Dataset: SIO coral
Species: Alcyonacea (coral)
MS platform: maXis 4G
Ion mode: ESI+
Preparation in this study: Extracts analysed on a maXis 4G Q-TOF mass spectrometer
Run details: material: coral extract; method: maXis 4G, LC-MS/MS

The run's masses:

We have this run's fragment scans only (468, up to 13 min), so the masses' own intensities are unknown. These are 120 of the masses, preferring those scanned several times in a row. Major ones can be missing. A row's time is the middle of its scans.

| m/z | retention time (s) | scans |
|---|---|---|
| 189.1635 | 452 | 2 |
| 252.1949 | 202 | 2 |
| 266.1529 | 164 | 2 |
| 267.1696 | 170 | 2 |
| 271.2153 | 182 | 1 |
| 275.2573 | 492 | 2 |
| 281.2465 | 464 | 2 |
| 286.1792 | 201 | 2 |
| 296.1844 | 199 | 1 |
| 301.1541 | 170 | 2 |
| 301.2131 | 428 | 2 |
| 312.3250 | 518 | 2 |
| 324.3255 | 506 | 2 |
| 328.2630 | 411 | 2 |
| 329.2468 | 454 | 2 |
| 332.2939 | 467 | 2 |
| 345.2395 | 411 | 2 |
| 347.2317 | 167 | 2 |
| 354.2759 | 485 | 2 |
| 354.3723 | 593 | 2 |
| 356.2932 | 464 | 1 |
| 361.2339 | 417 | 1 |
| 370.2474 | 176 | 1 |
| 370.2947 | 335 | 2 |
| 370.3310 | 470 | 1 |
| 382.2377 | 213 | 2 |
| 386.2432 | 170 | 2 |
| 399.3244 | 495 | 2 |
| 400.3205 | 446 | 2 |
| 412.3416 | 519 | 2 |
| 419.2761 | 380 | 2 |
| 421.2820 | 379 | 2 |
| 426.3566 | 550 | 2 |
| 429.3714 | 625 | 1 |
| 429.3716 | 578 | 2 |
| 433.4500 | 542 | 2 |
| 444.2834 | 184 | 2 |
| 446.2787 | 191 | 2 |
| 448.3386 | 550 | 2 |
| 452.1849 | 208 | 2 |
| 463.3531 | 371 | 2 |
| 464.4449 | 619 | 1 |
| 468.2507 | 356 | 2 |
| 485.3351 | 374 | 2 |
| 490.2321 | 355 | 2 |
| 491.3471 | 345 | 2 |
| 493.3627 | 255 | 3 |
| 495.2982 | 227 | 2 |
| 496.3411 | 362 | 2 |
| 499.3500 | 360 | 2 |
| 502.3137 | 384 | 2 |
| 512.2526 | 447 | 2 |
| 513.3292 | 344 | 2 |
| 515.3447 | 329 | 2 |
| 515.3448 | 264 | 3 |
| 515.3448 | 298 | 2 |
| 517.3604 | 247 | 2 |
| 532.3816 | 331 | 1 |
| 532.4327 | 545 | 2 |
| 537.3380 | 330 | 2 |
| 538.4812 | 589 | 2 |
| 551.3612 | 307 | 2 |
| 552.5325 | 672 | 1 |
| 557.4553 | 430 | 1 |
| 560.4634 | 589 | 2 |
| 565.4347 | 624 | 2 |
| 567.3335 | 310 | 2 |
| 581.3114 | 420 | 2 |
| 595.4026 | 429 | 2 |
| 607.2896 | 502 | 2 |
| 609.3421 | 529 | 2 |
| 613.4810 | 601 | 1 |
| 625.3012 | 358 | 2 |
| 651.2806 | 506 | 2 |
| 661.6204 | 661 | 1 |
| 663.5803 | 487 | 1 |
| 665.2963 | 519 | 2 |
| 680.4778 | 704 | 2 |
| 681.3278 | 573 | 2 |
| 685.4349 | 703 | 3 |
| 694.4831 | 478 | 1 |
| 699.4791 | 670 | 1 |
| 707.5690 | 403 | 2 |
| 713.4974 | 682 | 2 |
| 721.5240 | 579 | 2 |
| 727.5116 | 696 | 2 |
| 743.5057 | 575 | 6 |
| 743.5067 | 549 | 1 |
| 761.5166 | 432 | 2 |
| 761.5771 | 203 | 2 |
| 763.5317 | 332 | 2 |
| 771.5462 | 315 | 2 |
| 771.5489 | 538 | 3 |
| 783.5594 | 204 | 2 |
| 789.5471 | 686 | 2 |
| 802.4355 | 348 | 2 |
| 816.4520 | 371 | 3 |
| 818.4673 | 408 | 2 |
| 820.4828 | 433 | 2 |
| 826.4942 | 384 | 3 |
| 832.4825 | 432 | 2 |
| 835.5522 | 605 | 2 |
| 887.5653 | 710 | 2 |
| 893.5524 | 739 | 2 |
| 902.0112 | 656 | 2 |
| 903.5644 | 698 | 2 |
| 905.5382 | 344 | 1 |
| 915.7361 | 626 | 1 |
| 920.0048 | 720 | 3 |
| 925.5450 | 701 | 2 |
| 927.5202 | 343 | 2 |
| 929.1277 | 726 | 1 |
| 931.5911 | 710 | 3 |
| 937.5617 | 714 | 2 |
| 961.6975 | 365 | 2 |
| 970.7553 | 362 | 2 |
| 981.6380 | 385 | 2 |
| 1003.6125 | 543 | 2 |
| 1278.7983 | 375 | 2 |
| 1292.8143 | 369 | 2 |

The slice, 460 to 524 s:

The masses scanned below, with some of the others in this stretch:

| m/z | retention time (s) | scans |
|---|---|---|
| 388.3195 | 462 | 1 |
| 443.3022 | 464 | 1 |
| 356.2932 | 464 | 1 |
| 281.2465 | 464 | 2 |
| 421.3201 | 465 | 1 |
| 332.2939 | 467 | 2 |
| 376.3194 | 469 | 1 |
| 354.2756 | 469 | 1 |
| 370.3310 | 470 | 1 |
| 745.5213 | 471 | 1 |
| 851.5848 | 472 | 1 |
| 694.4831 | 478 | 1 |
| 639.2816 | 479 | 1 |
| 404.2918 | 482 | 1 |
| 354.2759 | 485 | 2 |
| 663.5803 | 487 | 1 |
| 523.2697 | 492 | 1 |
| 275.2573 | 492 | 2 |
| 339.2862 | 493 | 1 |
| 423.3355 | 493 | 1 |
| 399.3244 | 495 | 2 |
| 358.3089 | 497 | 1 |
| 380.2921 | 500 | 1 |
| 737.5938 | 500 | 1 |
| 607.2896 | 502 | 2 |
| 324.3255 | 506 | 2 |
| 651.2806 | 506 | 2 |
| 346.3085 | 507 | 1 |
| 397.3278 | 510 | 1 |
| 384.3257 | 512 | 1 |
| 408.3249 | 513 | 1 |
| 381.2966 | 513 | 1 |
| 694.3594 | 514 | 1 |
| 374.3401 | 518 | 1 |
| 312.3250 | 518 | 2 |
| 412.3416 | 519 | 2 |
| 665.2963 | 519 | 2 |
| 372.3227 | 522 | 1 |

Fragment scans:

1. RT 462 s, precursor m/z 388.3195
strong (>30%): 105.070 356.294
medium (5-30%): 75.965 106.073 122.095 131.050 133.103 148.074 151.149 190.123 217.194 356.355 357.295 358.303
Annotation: The ion is C25H42NO2+. Confidence 0.98.
Fragment ions: 105.070: C8H9+; 122.095: C8H12N+; 190.123: C12H16NO+; 217.194: C16H25+; 356.294: C24H38NO+

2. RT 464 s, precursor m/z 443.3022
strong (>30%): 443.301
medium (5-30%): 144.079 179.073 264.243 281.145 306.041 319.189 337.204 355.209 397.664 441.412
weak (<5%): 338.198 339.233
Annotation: The ion is C28H40N2NaO+. This ion alone may not settle the call.

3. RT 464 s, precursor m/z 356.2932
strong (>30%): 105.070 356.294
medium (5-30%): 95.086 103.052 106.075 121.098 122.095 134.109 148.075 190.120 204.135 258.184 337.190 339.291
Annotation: The ion is C24H38NO+. Confidence 1.00.
Fragment ions: 95.086: C7H11+; 105.070: C8H9+; 122.095: C8H12N+; 148.075: C9H10NO+; 258.184: C17H24NO+; 339.291: C24H37N+•; 356.294: C24H38NO+ (precursor)

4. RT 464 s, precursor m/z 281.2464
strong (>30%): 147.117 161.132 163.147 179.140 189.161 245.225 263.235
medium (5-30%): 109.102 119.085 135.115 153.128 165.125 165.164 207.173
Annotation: Ion C18H33O2+, likely [M+H]+ of C18H32O2; structure open. Confidence 0.78.
Fragment ions: 119.085: C9H11+; 147.117: C11H15+; 163.147: C12H19+; 165.164: C12H21+; 207.173: C14H23O+; 245.225: C18H29+; 263.235: C18H31O+

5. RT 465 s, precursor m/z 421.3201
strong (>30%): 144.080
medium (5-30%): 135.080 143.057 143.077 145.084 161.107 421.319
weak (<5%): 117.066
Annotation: Ion C28H41N2O+, likely [M+H]+ of C28H40N2O; structure open. Confidence 0.86. Class: Indoles and derivatives.
Fragment ions: 135.080: C9H11O+; 144.080: C10H10N+; 161.107: C10H13N2+; 421.319: C28H41N2O+ (precursor)

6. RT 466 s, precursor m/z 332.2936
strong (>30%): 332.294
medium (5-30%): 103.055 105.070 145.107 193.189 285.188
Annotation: Ion formula probably C22H38NO+.

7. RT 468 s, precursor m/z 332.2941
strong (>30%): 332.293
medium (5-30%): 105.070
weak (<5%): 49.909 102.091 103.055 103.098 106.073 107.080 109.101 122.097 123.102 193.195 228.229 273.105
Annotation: Ion formula probably C22H38NO+. A better scan would help confirm this. Confidence 0.86.
Fragment ions: 103.055: C8H7+; 105.070: C8H9+; 109.101: C8H13+; 122.097: C8H12N+; 193.195: C14H25+; 332.293: C22H38NO+ (precursor)

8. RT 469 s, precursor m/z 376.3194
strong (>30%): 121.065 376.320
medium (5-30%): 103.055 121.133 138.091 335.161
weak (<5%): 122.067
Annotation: [M+H]+ of C24H41NO2; probably N-[2-(4-hydroxyphenyl)ethyl]hexadecanamide, CCCCCCCCCCCCCCCC(=O)NCCc1ccc(O)cc1 or a near isomer. Confidence 0.82. Class: Phenols.
Fragment ions: 121.065: C8H9O+; 138.091: C8H12NO+; 376.320: C24H42NO2+ (precursor)
Ranked candidates for C24H41NO2 [M+H]+: 47% N-[2-(4-hydroxyphenyl)ethyl]hexadecanamide, CCCCCCCCCCCCCCCC(=O)NCCc1ccc(O)cc1; 53% something else

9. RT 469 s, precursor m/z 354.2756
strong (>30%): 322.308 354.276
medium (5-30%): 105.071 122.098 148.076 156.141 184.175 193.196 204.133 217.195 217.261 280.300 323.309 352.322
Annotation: Ion formula probably C22H37NNaO+. This ion alone may not settle the call. Some main peaks are unassigned, so the spectrum may be mixed.

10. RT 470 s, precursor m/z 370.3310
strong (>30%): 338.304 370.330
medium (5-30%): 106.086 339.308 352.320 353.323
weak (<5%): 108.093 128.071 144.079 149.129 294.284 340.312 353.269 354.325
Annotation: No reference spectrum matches. Formula candidates: C22H44NO3+ 0.94. Top candidate: [M+H]+ of C22H43NO3. Assuming C22H44NO3+: assigned ions: 352.320 C22H42NO2+, 338.304 C21H40NO2+, 106.086 C4H12NO2+. Losses from the precursor: H2O to 352.320, CH4O to 338.304.

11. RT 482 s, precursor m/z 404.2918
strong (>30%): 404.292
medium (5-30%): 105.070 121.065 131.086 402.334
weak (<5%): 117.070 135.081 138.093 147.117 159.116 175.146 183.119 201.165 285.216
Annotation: The ion is C26H39NNaO+. This ion alone may not settle the call.

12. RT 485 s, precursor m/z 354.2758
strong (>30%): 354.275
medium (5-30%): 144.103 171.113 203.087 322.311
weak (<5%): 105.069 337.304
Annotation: The ion is C22H37NNaO+. This ion alone may not settle the call.

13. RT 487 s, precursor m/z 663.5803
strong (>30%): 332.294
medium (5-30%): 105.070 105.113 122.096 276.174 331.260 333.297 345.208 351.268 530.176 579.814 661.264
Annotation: Ion C44H75N2O2+, likely [2M+H]+ of C22H37NO; structure open. This ion alone may not settle the call. Confidence 0.77.
Fragment ions: 105.070: C8H9+; 122.096: C8H12N+; 276.174: C20H22N+; 331.260: C22H35O2+; 332.294: C22H38NO+; 351.268: C25H35O+

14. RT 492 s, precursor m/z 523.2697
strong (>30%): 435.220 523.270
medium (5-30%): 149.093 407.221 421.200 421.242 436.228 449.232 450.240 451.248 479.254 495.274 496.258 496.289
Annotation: Ion C32H35N4O3+, likely [M+H]+ of C32H34N4O3; structure open. A better scan would help confirm this. Confidence 0.82.
Fragment ions: 407.221: C27H27N4+; 421.200: C27H25N4O+; 449.232: C29H29N4O+; 450.240: C31H32NO2+; 451.248: C29H31N4O+; 479.254: C31H33N3O2+•; 495.274: C31H35N4O2+; 496.258: C31H34N3O3+; 523.270: C32H35N4O3+ (precursor)

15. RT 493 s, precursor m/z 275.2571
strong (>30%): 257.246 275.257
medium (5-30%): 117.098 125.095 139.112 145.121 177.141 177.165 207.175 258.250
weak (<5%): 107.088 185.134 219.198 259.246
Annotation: Ion formula probably C16H35O3+. This ion alone may not settle the call. Confidence 0.86.
Fragment ions: 139.112: C9H15O+; 145.121: C8H17O2+; 257.246: C16H33O2+; 275.257: C16H35O3+ (precursor)

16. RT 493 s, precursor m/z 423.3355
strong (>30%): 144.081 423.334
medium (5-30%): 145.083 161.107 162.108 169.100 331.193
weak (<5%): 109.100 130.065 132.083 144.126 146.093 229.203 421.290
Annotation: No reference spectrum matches. Formula: undetermined. Fragments with one fitting formula: 169.100 C13H13+, 144.081 C10H10N+.

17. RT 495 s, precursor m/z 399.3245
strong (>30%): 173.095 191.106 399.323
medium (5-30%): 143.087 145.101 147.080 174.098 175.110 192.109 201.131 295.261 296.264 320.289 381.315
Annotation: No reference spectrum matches. Formula: undetermined. Losses from the precursor: H2O to 381.315. Fragments with one fitting formula: 145.101 C11H13+.

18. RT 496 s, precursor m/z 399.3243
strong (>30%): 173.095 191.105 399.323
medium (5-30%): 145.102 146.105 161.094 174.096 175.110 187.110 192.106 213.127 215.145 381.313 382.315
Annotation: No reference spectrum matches. Formula candidates: C27H43O2+ 0.95. Assuming C27H43O2+: fragment formulas: 381.313 C27H41O+, 213.127 C15H17O+, 191.105 C12H15O2+, 173.095 C12H13O+. Losses from the precursor: H2O to 381.313.

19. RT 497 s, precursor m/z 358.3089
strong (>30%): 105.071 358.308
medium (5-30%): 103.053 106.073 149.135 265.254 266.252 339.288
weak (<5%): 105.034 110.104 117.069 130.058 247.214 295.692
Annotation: Ion formula probably C24H40NO+.

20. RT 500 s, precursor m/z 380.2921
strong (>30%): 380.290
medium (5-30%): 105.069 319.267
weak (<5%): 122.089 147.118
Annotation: The ion is C24H39NNaO+. This ion alone may not settle the call.

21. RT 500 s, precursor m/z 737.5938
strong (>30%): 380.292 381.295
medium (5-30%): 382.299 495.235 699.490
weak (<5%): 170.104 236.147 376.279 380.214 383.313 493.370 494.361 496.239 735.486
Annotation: Ion C48H78N2NaO2+, likely [2M+Na]+ of C24H39NO; structure open. This ion alone may not settle the call. Confidence 0.73.

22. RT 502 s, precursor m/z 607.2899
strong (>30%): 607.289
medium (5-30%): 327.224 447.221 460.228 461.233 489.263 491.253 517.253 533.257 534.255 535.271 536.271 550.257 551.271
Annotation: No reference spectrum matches. Formula: undetermined. Losses from the precursor: C6H10O4 to 461.233.

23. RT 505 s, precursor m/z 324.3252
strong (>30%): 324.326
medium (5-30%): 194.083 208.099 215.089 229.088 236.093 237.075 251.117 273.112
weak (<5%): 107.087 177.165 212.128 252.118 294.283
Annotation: Ion formula probably C21H42NO+. A better scan would help confirm this.

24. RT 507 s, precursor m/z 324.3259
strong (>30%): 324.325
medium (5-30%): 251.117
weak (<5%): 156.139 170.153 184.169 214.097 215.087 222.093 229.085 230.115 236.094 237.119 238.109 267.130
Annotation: Ion formula probably C21H42NO+. A better scan would help confirm this.

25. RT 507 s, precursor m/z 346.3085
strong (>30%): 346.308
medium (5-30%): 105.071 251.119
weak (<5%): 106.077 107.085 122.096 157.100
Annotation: Ion formula probably C21H41NNaO+. This ion alone may not settle the call.

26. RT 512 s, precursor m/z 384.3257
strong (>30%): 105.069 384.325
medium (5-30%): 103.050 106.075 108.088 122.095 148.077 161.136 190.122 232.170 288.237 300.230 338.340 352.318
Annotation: The ion is C26H42NO+. Confidence 0.99. Class: Fatty Acyls.
Fragment ions: 105.069: C8H9+; 190.122: C12H16NO+; 300.230: C20H30NO+; 384.325: C26H42NO+ (precursor)

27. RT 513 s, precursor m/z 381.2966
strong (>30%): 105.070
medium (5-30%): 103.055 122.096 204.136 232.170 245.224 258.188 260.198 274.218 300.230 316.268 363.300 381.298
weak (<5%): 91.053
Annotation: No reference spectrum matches. Formula: undetermined. Fragments with one fitting formula: 122.096 C8H12N+, 105.070 C8H9+, 103.055 C8H7+.

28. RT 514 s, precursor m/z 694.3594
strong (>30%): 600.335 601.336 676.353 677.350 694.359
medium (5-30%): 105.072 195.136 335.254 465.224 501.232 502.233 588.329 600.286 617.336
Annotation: Ion formula probably C40H48N5O6+. A better scan would help confirm this.

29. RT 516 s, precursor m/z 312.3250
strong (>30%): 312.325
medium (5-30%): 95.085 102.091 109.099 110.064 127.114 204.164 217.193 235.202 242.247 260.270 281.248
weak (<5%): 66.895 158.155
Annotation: Ion C20H42NO+, likely [M+H]+ of C20H41NO; structure open.

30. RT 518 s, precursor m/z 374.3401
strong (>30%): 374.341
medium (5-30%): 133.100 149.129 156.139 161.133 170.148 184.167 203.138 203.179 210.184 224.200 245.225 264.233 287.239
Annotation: Ion formula probably C25H44NO+.

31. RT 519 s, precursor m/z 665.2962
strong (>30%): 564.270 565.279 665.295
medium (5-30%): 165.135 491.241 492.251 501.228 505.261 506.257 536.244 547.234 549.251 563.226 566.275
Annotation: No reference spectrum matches. Formula candidates: C25H49N2O18+ 0.24.

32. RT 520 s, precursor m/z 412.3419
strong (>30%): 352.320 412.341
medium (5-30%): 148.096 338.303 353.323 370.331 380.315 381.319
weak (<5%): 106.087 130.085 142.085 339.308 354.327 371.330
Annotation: The ion is C24H46NO4+. Confidence 0.90.
Fragment ions: 148.096: C6H14NO3+; 338.303: C21H40NO2+; 352.320: C22H42NO2+; 370.331: C22H44NO3+; 380.315: C23H42NO3+; 412.341: C24H46NO4+ (precursor)

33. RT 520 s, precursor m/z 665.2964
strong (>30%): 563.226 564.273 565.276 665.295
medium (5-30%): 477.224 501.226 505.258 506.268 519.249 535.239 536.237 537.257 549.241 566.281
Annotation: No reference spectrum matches. Formula candidates: C41H42N2NaO5+ 0.13.

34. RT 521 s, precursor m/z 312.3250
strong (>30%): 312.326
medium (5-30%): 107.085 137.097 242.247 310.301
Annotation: Ion C20H42NO+, likely [M+H]+ of C20H41NO; structure open. Confidence 0.72.
Fragment ions: 107.085: C8H11+; 242.247: C15H32NO+; 312.326: C20H42NO+ (precursor)

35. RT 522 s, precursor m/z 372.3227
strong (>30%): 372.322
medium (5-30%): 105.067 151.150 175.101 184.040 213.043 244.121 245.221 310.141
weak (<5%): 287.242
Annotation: Ion formula probably C23H43NNaO+. This ion alone may not settle the call.

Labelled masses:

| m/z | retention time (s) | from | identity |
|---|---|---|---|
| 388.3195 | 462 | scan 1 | C25H42NO2+ |
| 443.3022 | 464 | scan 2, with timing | probably [M+Na]+ of the molecule that gives 421.3201 (C28H40N2O) |
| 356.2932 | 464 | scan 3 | C24H38NO+ |
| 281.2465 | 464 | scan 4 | probably C18H32O2 [M+H]+ |
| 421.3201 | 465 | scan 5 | probably C28H40N2O [M+H]+ |
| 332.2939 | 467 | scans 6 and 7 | tentatively C22H38NO+ |
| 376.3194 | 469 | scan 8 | likely N-[2-(4-hydroxyphenyl)ethyl]hexadecanamide or an isomer, C24H41NO2 [M+H]+ |
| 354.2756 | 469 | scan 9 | tentatively C22H37NNaO+ (the spectrum may be mixed) |
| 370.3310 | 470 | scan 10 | not assigned |
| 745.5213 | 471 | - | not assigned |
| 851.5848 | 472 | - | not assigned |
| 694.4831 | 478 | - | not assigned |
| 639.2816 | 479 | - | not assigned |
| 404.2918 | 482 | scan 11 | probably C26H39NNaO+ |
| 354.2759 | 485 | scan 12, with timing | probably [M+Na]+ of the molecule that gives 663.5803 (C22H37NO) |
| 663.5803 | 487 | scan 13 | probably C22H37NO [2M+H]+ |
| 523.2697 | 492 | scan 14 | probably C32H34N4O3 [M+H]+ |
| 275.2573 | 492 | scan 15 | tentatively C16H35O3+ |
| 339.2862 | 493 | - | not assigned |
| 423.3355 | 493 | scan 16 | not assigned |
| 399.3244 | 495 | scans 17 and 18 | not assigned |
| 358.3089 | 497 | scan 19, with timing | probably [M+H]+ of the molecule that gives 737.5938 (C24H39NO) |
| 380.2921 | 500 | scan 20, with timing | probably [M+Na]+ of the molecule that gives 737.5938 (C24H39NO) |
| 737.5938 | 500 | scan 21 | probably C24H39NO [2M+Na]+ |
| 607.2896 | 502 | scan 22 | not assigned |
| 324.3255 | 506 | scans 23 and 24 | tentatively C21H42NO+ |
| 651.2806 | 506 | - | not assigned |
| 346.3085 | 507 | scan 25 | tentatively C21H41NNaO+ |
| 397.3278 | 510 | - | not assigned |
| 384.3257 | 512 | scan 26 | C26H42NO+ |
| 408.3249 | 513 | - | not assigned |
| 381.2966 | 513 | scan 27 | not assigned |
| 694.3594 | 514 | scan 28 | tentatively C40H48N5O6+ |
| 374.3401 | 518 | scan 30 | tentatively C25H44NO+ |
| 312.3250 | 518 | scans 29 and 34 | probably C20H41NO [M+H]+ |
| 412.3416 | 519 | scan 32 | C24H46NO4+ |
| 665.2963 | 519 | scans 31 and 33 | not assigned |
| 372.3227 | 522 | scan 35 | tentatively C23H43NNaO+ |

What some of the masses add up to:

- At 465 s, 2 masses probably come from one molecule, C28H40N2O: 421.3201 [M+H]+ and 443.3022 [M+Na]+.
- At 487 s, 2 masses probably come from one molecule, C22H37NO: 663.5803 [2M+H]+ and 354.2759 [M+Na]+.
- At 500 s, 3 masses probably come from one molecule, C24H39NO: 737.5938 [2M+Na]+, 358.3089 [M+H]+ and 380.2921 [M+Na]+.